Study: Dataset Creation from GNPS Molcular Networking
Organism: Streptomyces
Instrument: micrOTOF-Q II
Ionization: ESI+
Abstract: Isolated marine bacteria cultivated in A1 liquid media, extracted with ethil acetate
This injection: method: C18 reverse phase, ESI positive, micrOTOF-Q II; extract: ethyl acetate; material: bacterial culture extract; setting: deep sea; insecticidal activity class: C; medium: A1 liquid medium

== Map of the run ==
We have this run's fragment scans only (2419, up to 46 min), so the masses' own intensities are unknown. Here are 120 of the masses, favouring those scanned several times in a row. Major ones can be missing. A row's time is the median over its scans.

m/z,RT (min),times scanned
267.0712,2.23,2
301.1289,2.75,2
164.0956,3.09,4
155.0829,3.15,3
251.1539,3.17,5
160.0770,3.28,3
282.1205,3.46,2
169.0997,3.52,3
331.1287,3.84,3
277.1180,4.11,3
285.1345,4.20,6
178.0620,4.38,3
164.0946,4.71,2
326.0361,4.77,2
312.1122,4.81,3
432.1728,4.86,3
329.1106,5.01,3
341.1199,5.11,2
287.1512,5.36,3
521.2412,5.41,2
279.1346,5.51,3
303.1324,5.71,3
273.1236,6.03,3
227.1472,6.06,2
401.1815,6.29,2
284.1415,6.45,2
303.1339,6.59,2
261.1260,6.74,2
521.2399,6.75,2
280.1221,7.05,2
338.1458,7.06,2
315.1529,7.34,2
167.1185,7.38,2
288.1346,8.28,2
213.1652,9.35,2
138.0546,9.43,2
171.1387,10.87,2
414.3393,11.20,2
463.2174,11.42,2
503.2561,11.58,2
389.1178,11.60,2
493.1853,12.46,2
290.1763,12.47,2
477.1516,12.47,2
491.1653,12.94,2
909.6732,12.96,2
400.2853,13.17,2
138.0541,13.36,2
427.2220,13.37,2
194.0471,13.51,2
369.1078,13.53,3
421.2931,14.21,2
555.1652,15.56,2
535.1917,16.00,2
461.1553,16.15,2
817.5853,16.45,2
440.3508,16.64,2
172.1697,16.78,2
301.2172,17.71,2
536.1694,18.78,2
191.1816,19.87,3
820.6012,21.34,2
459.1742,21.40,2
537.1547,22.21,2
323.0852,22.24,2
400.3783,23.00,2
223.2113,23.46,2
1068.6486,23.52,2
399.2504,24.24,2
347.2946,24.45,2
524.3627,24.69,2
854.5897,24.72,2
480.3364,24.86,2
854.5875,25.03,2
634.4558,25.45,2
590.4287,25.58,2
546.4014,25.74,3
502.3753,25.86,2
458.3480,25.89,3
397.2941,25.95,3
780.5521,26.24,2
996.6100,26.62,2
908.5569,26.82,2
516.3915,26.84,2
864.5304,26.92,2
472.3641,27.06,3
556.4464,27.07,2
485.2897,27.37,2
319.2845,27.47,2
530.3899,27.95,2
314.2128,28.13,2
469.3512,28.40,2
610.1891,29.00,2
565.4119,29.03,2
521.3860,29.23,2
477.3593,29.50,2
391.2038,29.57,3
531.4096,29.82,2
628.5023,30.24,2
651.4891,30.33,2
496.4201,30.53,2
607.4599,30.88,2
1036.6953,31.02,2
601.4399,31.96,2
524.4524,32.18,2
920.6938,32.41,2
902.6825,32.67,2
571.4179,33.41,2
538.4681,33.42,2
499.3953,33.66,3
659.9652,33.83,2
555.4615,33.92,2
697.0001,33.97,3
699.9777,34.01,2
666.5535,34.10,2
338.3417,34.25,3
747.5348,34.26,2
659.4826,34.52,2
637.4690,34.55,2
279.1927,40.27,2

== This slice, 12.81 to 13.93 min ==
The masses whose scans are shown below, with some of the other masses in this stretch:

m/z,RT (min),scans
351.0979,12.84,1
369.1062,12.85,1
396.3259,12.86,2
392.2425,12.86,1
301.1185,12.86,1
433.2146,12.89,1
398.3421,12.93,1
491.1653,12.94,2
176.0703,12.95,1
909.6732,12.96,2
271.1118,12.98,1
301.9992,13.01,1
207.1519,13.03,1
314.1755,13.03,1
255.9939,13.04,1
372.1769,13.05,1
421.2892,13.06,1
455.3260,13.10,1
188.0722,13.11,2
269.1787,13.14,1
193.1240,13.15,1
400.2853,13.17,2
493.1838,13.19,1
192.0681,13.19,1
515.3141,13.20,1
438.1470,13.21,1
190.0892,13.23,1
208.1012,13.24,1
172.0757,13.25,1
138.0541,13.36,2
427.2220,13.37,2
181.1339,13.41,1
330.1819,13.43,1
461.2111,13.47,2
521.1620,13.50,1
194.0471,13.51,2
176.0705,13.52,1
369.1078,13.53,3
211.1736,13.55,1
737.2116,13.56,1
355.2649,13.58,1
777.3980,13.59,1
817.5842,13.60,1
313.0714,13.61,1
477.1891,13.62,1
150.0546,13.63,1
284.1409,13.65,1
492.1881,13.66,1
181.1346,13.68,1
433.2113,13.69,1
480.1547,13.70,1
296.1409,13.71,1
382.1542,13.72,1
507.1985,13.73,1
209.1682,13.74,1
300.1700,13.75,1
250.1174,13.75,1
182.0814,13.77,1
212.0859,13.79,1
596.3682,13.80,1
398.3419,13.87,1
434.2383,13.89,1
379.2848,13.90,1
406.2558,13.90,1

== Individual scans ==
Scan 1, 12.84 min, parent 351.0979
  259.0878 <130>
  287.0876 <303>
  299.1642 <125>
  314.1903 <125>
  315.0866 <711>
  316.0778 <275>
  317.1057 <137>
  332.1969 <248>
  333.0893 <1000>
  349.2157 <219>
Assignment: Ion formula C19H15N2O5+; adduct and structure open. This ion alone may not settle the call.

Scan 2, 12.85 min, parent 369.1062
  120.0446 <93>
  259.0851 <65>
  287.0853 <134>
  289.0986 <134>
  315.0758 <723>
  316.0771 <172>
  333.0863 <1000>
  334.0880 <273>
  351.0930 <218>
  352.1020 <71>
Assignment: C19H17N2O6+; most likely C19H16N2O6 as [M+H]+. No structure assigned. Confidence 0.94.
Annotated peaks: 351.0930: C19H15N2O5+ (H2O lost) | 333.0863: C19H13N2O4+ (2 H2O lost) | 315.0758: C19H11N2O3+ (3 H2O lost) | 289.0986: C18H13N2O2+ (CH4O4 lost) | 259.0851: C17H11N2O+ | 120.0446: C7H6NO+

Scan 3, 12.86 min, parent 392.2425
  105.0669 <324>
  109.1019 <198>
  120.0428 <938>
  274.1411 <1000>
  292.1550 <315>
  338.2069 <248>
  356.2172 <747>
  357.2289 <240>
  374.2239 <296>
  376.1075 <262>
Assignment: Tentative composition C22H34NO5+. Confidence 0.70.
Annotated peaks: 356.2172: C22H30NO3+ (2 H2O lost) | 292.1550: C16H22NO4+ | 274.1411: C16H20NO3+ | 120.0428: C7H6NO+ | 109.1019: C8H13+

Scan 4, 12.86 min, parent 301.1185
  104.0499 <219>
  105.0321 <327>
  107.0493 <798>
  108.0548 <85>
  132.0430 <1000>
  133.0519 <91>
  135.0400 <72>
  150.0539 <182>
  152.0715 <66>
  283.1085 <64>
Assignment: Ion formula C16H17N2O4+; adduct and structure open. Confidence 0.92.
Annotated peaks: 283.1085: C16H15N2O3+ (H2O lost) | 152.0715: C8H10NO2+ | 150.0539: C8H8NO2+ | 135.0400: C3H7N2O4+ | 132.0430: C8H6NO+ | 107.0493: C7H7O+ | 105.0321: C7H5O+ | 104.0499: C7H6N+

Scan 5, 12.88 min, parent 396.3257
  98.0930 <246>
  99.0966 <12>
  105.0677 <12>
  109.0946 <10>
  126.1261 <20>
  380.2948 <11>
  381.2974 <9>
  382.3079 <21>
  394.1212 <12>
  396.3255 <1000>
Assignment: Ion formula C27H42NO+; adduct and structure open.

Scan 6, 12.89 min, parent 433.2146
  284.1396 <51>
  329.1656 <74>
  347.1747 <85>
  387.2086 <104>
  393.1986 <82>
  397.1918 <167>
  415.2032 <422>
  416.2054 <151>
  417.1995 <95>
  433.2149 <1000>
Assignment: Neutral losses: H2O to 415.2032, 2 H2O to 397.1918, CH2O2 to 387.2086. No formula scored well. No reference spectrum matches.

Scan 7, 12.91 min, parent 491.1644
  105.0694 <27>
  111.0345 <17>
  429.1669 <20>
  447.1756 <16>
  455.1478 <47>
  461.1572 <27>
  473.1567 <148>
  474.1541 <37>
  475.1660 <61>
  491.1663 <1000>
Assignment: Neutral losses: CO2 to 447.1756. No formula scored well. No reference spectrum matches.

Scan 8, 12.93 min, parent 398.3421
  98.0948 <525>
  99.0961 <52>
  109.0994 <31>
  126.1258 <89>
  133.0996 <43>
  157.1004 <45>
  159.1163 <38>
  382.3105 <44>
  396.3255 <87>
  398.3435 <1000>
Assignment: Tentative: Solanidine (C27H43NO, [M+H]+), CC1CCC2C(C)C3C(CC4C5CC=C6CC(O)CCC6(C)C5CCC43C)N2C1, or a close isomer. (Lipids and lipid-like molecules / Steroids and steroid derivatives).
Annotated peaks: 398.3435: C27H44NO+ (precursor) | 382.3105: C26H40NO+ (CH4 lost) | 159.1163: C12H15+ | 157.1004: C12H13+ | 133.0996: C10H13+ | 126.1258: C8H16N+ | 109.0994: C8H13+ | 98.0948: C6H12N+

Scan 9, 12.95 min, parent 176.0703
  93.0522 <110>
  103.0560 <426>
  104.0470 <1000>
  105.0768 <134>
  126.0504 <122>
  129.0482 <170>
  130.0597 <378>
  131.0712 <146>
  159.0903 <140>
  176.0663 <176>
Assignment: C10H10NO2+; most likely C10H9NO2 as [M+H]+. No structure assigned. Much of the strong signal is not assigned to this ion.

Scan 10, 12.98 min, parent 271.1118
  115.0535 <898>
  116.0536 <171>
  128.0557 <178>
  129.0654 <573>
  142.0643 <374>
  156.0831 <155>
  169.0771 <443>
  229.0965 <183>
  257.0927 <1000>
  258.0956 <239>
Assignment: Candidate ion formulas, none certain: C12H19N2O3S+, score 0.46. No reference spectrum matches.

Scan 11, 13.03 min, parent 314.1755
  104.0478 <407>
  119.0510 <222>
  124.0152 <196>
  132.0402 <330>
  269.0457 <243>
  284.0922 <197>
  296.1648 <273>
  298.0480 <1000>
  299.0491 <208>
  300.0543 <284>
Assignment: Tentative composition C19H24NO3+.

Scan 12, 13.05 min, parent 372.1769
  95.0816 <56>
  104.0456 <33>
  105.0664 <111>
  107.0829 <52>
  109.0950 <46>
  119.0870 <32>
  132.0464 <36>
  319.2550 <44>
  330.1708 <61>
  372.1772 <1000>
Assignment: No formula scored well. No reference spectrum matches.

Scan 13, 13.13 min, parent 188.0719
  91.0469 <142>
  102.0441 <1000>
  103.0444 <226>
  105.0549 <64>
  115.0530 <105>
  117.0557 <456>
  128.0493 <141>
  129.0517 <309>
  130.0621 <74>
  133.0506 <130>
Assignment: Tentative composition C11H10NO2+. A better scan would help confirm this. Confidence 0.90.
Annotated peaks: 128.0493: C9H6N+ (C2H4O2 lost) | 115.0530: C9H7+ (C2H3NO2 lost)

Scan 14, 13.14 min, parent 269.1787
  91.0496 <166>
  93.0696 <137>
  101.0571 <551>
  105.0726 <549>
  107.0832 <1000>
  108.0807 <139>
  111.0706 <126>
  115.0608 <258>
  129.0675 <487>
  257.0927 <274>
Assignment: No formula scored well. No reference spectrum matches.

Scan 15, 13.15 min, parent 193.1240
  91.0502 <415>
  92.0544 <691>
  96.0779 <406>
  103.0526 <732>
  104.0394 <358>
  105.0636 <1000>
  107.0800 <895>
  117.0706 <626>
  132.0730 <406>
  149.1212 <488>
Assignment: No formula scored well. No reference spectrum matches.

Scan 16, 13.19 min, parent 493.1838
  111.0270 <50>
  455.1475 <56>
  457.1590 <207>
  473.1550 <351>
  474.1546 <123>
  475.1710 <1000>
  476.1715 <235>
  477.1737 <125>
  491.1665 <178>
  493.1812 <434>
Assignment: Neutral losses: H2O to 475.1710, 2 H2O to 457.1590. Candidate ion formulas, none certain: C23H29N2O10+, score 0.23. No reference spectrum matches.

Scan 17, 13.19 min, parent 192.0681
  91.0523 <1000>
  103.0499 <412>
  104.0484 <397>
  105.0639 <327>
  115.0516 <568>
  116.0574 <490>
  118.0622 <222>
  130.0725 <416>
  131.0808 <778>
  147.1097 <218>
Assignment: Tentative composition C10H10NO3+. This spectrum alone may not be enough to confirm it. Much of the strong signal is not assigned to this ion.

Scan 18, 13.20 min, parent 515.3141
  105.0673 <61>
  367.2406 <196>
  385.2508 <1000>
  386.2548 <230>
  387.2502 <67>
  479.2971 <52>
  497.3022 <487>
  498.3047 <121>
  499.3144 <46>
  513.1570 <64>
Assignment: Neutral losses: H2O to 497.3022. Candidate ion formulas, none certain: C29H43N2O6+, score 0.55; C26H47N2O6S+, score 0.27. Assuming C29H43N2O6+: peaks explained: 497.3022 C29H41N2O5+, 105.0673 C3H9N2O2+. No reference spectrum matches.

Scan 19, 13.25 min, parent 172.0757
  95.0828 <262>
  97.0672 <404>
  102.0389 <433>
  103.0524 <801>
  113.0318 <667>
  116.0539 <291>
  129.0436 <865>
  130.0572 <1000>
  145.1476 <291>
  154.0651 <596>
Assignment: Neutral losses: H2O to 154.0651. No formula scored well. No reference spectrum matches.

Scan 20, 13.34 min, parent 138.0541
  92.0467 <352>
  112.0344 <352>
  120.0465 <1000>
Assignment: Tentative composition C7H8NO2+.

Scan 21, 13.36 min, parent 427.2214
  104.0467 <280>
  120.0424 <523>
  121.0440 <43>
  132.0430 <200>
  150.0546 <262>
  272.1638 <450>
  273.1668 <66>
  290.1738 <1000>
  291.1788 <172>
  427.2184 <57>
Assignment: Candidate ion formulas, none certain: C24H31N2O5+, score 0.25. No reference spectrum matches.

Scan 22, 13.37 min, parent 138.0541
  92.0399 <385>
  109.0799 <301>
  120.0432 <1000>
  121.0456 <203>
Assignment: Tentative composition C7H8NO2+. Confidence 0.64.
Annotated peaks: 120.0432: C7H6NO+ (H2O lost)

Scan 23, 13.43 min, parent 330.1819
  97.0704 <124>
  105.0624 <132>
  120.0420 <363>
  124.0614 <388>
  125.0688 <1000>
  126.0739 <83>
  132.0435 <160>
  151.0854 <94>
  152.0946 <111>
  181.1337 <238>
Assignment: Tentative composition C18H24N3O3+. Confidence 0.58.
Chance of each structure for C18H23N3O3 [M+H]+: CCCCOc1ccc(C=Nn2c(N)cc(C)cc2=O)cc1OC 4% | COc1cc(C=Nn2c(N)cc(C)cc2=O)ccc1OCC(C)C 4% | CCCCOc1cc(C=Nn2c(N)cc(C)cc2=O)ccc1OC 3% | none of these 89%
Annotated peaks: 181.1337: C10H17N2O+ | 151.0854: C8H11N2O+ | 132.0435: C8H6NO+ | 125.0688: C6H9N2O+ | 120.0420: C7H6NO+

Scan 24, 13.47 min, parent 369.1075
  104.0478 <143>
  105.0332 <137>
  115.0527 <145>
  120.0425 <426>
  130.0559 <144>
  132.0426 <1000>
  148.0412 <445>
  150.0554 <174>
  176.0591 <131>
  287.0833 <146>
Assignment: C19H17N2O6+; most likely C19H16N2O6 as [M+H]+. No structure assigned. Confidence 0.83.
Annotated peaks: 287.0833: C18H11N2O2+ | 150.0554: C8H8NO2+ | 132.0426: C8H6NO+ | 120.0425: C7H6NO+ | 115.0527: C9H7+ | 105.0332: C7H5O+ | 104.0478: C7H6N+

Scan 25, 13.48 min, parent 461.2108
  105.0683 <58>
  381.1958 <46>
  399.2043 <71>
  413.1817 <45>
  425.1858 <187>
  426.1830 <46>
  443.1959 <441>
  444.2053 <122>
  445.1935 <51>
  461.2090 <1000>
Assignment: Neutral losses: H2O to 443.1959, 2 H2O to 425.1858. No formula scored well. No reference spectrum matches.

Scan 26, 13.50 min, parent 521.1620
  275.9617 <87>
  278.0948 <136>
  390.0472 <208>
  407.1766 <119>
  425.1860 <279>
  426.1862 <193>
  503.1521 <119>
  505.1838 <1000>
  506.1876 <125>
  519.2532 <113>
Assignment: Neutral losses: H2O to 503.1521. No formula scored well. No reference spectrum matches.

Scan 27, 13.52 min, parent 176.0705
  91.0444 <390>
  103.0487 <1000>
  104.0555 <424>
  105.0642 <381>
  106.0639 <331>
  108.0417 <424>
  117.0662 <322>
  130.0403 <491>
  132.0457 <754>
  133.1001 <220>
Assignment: Tentative composition C10H10NO2+. Much of the strong signal is not assigned to this ion.

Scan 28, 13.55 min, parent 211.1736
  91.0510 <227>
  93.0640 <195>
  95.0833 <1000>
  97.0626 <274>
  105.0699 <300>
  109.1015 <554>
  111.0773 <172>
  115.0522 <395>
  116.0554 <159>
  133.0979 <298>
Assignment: No formula scored well. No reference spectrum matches.

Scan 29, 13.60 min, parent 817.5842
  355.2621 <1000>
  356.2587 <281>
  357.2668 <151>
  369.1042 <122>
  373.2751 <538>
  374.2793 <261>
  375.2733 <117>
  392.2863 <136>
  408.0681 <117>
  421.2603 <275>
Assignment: Ion formula C48H81O10+; adduct and structure open. Confidence 0.93.
Annotated peaks: 421.2603: C24H37O6+ | 375.2733: C20H39O6+ | 373.2751: C24H37O3+ | 355.2621: C24H35O2+

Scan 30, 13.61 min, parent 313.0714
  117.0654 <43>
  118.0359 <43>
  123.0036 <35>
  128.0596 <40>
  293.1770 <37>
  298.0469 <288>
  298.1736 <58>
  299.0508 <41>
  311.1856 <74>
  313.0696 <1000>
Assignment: Tentative composition C17H13O6+.

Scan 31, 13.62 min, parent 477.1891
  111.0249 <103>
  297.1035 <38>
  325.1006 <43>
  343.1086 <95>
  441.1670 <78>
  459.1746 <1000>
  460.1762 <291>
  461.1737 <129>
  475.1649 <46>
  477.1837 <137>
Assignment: Neutral losses: H2O to 459.1746. Candidate ion formulas, none certain: C20H33N2O9S+, score 0.19. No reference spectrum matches.

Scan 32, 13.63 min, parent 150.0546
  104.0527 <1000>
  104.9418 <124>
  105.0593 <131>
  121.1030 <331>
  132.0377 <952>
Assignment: Tentative composition C8H8NO2+. Much of the strong signal is not assigned to this ion.

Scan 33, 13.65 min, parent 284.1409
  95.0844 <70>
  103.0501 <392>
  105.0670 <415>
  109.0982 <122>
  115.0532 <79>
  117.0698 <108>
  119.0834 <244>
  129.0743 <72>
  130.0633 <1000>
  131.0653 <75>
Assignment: C16H18N3O2+; most likely C16H17N3O2 as [M+H]+. No structure assigned. Confidence 0.73.
Annotated peaks: 130.0633: C9H8N+ | 119.0834: C9H11+ | 117.0698: C9H9+ | 115.0532: C9H7+ | 105.0670: C3H9N2O2+ | 103.0501: C3H7N2O2+ | 95.0844: C7H11+

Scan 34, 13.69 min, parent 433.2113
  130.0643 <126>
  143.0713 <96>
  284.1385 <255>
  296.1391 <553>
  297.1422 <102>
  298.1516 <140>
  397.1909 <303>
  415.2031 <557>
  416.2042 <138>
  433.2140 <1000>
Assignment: Neutral losses: 2 H2O to 397.1909. Candidate ion formulas, none certain: C18H33N4O6S+, score 0.15. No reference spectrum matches.

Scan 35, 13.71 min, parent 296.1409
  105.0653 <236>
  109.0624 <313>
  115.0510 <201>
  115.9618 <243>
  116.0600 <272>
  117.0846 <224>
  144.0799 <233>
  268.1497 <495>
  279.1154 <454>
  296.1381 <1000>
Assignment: Candidate ion formulas, none certain: C14H22N3O2S+, score 0.15. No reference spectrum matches.

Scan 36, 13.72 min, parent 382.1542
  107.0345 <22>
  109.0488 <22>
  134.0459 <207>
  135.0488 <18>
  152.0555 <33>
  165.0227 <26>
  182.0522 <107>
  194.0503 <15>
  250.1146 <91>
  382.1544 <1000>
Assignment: [M+H]+ of C16H23N5O4S, probably CSc1nc(NCC=C(C)C)c2ncn(C3OC(CO)C(O)C3O)c2n1. Confidence 0.73. Likely class: Purine nucleosides.
Chance of each structure for C16H23N5O4S [M+H]+: CSc1nc(NCC=C(C)C)c2ncn(C3OC(CO)C(O)C3O)c2n1 73% | none of these 27%
Annotated peaks: 382.1544: C16H24N5O4S+ (precursor) | 250.1146: C12H16N3O3+ | 152.0555: C5H6N5O+

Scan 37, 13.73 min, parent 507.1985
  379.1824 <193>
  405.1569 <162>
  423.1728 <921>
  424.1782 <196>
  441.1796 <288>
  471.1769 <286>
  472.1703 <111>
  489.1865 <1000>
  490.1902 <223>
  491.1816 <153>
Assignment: Neutral losses: H2O to 489.1865, 2 H2O to 471.1769. Candidate ion formulas, none certain: C24H31N2O10+, score 0.44. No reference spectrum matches.

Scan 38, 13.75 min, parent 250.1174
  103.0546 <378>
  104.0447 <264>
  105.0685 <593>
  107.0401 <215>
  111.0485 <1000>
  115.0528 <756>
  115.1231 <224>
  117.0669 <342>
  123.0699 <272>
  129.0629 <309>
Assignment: Low-mass fragments fit 115.1231 C6H15N2+. No formula scored well. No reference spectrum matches.

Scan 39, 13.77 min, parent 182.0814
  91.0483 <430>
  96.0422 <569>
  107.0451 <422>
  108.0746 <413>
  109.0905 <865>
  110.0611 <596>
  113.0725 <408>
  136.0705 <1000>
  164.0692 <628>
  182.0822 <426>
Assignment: C9H12NO3+; most likely C9H11NO3 as [M+H]+. No structure assigned. Much of the strong signal is not assigned to this ion.

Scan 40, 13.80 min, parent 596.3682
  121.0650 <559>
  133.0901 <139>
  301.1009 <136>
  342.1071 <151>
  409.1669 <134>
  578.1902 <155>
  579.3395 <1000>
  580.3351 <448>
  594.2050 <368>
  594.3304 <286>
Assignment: Neutral losses: NH3 to 579.3395. Candidate ion formulas, none certain: C34H50N3O6+, score 0.15. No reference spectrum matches.

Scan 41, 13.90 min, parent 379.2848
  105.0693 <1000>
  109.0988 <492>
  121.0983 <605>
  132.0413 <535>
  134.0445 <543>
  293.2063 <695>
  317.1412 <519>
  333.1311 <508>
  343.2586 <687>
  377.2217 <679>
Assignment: Tentative composition C23H39O4+.

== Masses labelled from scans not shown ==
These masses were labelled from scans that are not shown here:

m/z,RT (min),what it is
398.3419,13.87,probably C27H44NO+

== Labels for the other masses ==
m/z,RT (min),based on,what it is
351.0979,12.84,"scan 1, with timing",probably [M+H-H2O]+ of the molecule that gives 369.1062 (C19H16N2O6)
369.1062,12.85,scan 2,probably C19H16N2O6 [M+H]+
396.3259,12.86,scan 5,probably C27H42NO+
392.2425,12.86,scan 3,tentatively C22H34NO5+
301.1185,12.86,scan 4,C16H17N2O4+
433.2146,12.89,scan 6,unknown
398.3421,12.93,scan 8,"tentatively Solanidine or an isomer, C27H43NO [M+H]+"
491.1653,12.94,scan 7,unknown
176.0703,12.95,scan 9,probably C10H9NO2 [M+H]+ (the spectrum may be mixed)
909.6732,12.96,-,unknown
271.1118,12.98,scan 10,unknown
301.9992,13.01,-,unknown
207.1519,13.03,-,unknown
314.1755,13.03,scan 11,tentatively C19H24NO3+
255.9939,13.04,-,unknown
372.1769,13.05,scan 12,unknown
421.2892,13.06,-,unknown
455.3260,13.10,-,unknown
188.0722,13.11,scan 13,tentatively C11H10NO2+
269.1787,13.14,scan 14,unknown
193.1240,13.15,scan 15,unknown
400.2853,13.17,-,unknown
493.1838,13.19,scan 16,unknown
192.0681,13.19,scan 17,tentatively C10H10NO3+ (the spectrum may be mixed)
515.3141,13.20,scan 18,unknown
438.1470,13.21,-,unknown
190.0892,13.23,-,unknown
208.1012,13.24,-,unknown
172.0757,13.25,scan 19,unknown
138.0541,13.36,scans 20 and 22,tentatively C7H8NO2+
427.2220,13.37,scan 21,unknown
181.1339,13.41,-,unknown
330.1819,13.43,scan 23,tentatively C18H24N3O3+
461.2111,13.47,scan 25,unknown
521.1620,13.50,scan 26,unknown
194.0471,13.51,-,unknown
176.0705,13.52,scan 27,tentatively C10H10NO2+ (the spectrum may be mixed)
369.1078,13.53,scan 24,probably C19H16N2O6 [M+H]+
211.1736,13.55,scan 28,unknown
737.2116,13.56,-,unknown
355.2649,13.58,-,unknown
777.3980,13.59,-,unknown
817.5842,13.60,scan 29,C48H81O10+
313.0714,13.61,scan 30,tentatively C17H13O6+
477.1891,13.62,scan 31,unknown
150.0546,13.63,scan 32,tentatively C8H8NO2+ (the spectrum may be mixed)
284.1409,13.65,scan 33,probably C16H17N3O2 [M+H]+
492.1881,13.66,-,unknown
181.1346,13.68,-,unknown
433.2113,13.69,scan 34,unknown
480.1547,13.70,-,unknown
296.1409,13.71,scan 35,unknown
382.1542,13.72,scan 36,"likely CSc1nc(NCC=C(C)C)c2ncn(C3OC(CO)C(O)C3O)c2n1, C16H23N5O4S [M+H]+"
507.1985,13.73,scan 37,unknown
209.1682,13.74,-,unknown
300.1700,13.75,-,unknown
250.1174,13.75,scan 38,unknown
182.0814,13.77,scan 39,probably C9H11NO3 [M+H]+ (the spectrum may be mixed)
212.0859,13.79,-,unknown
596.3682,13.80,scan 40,unknown
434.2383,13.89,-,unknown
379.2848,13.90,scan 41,tentatively C23H39O4+
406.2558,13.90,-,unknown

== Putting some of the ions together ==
- At 12.85 min, 2 masses probably come from one molecule, C19H16N2O6: 369.1062 [M+H]+ and 351.0979 [M+H-H2O]+.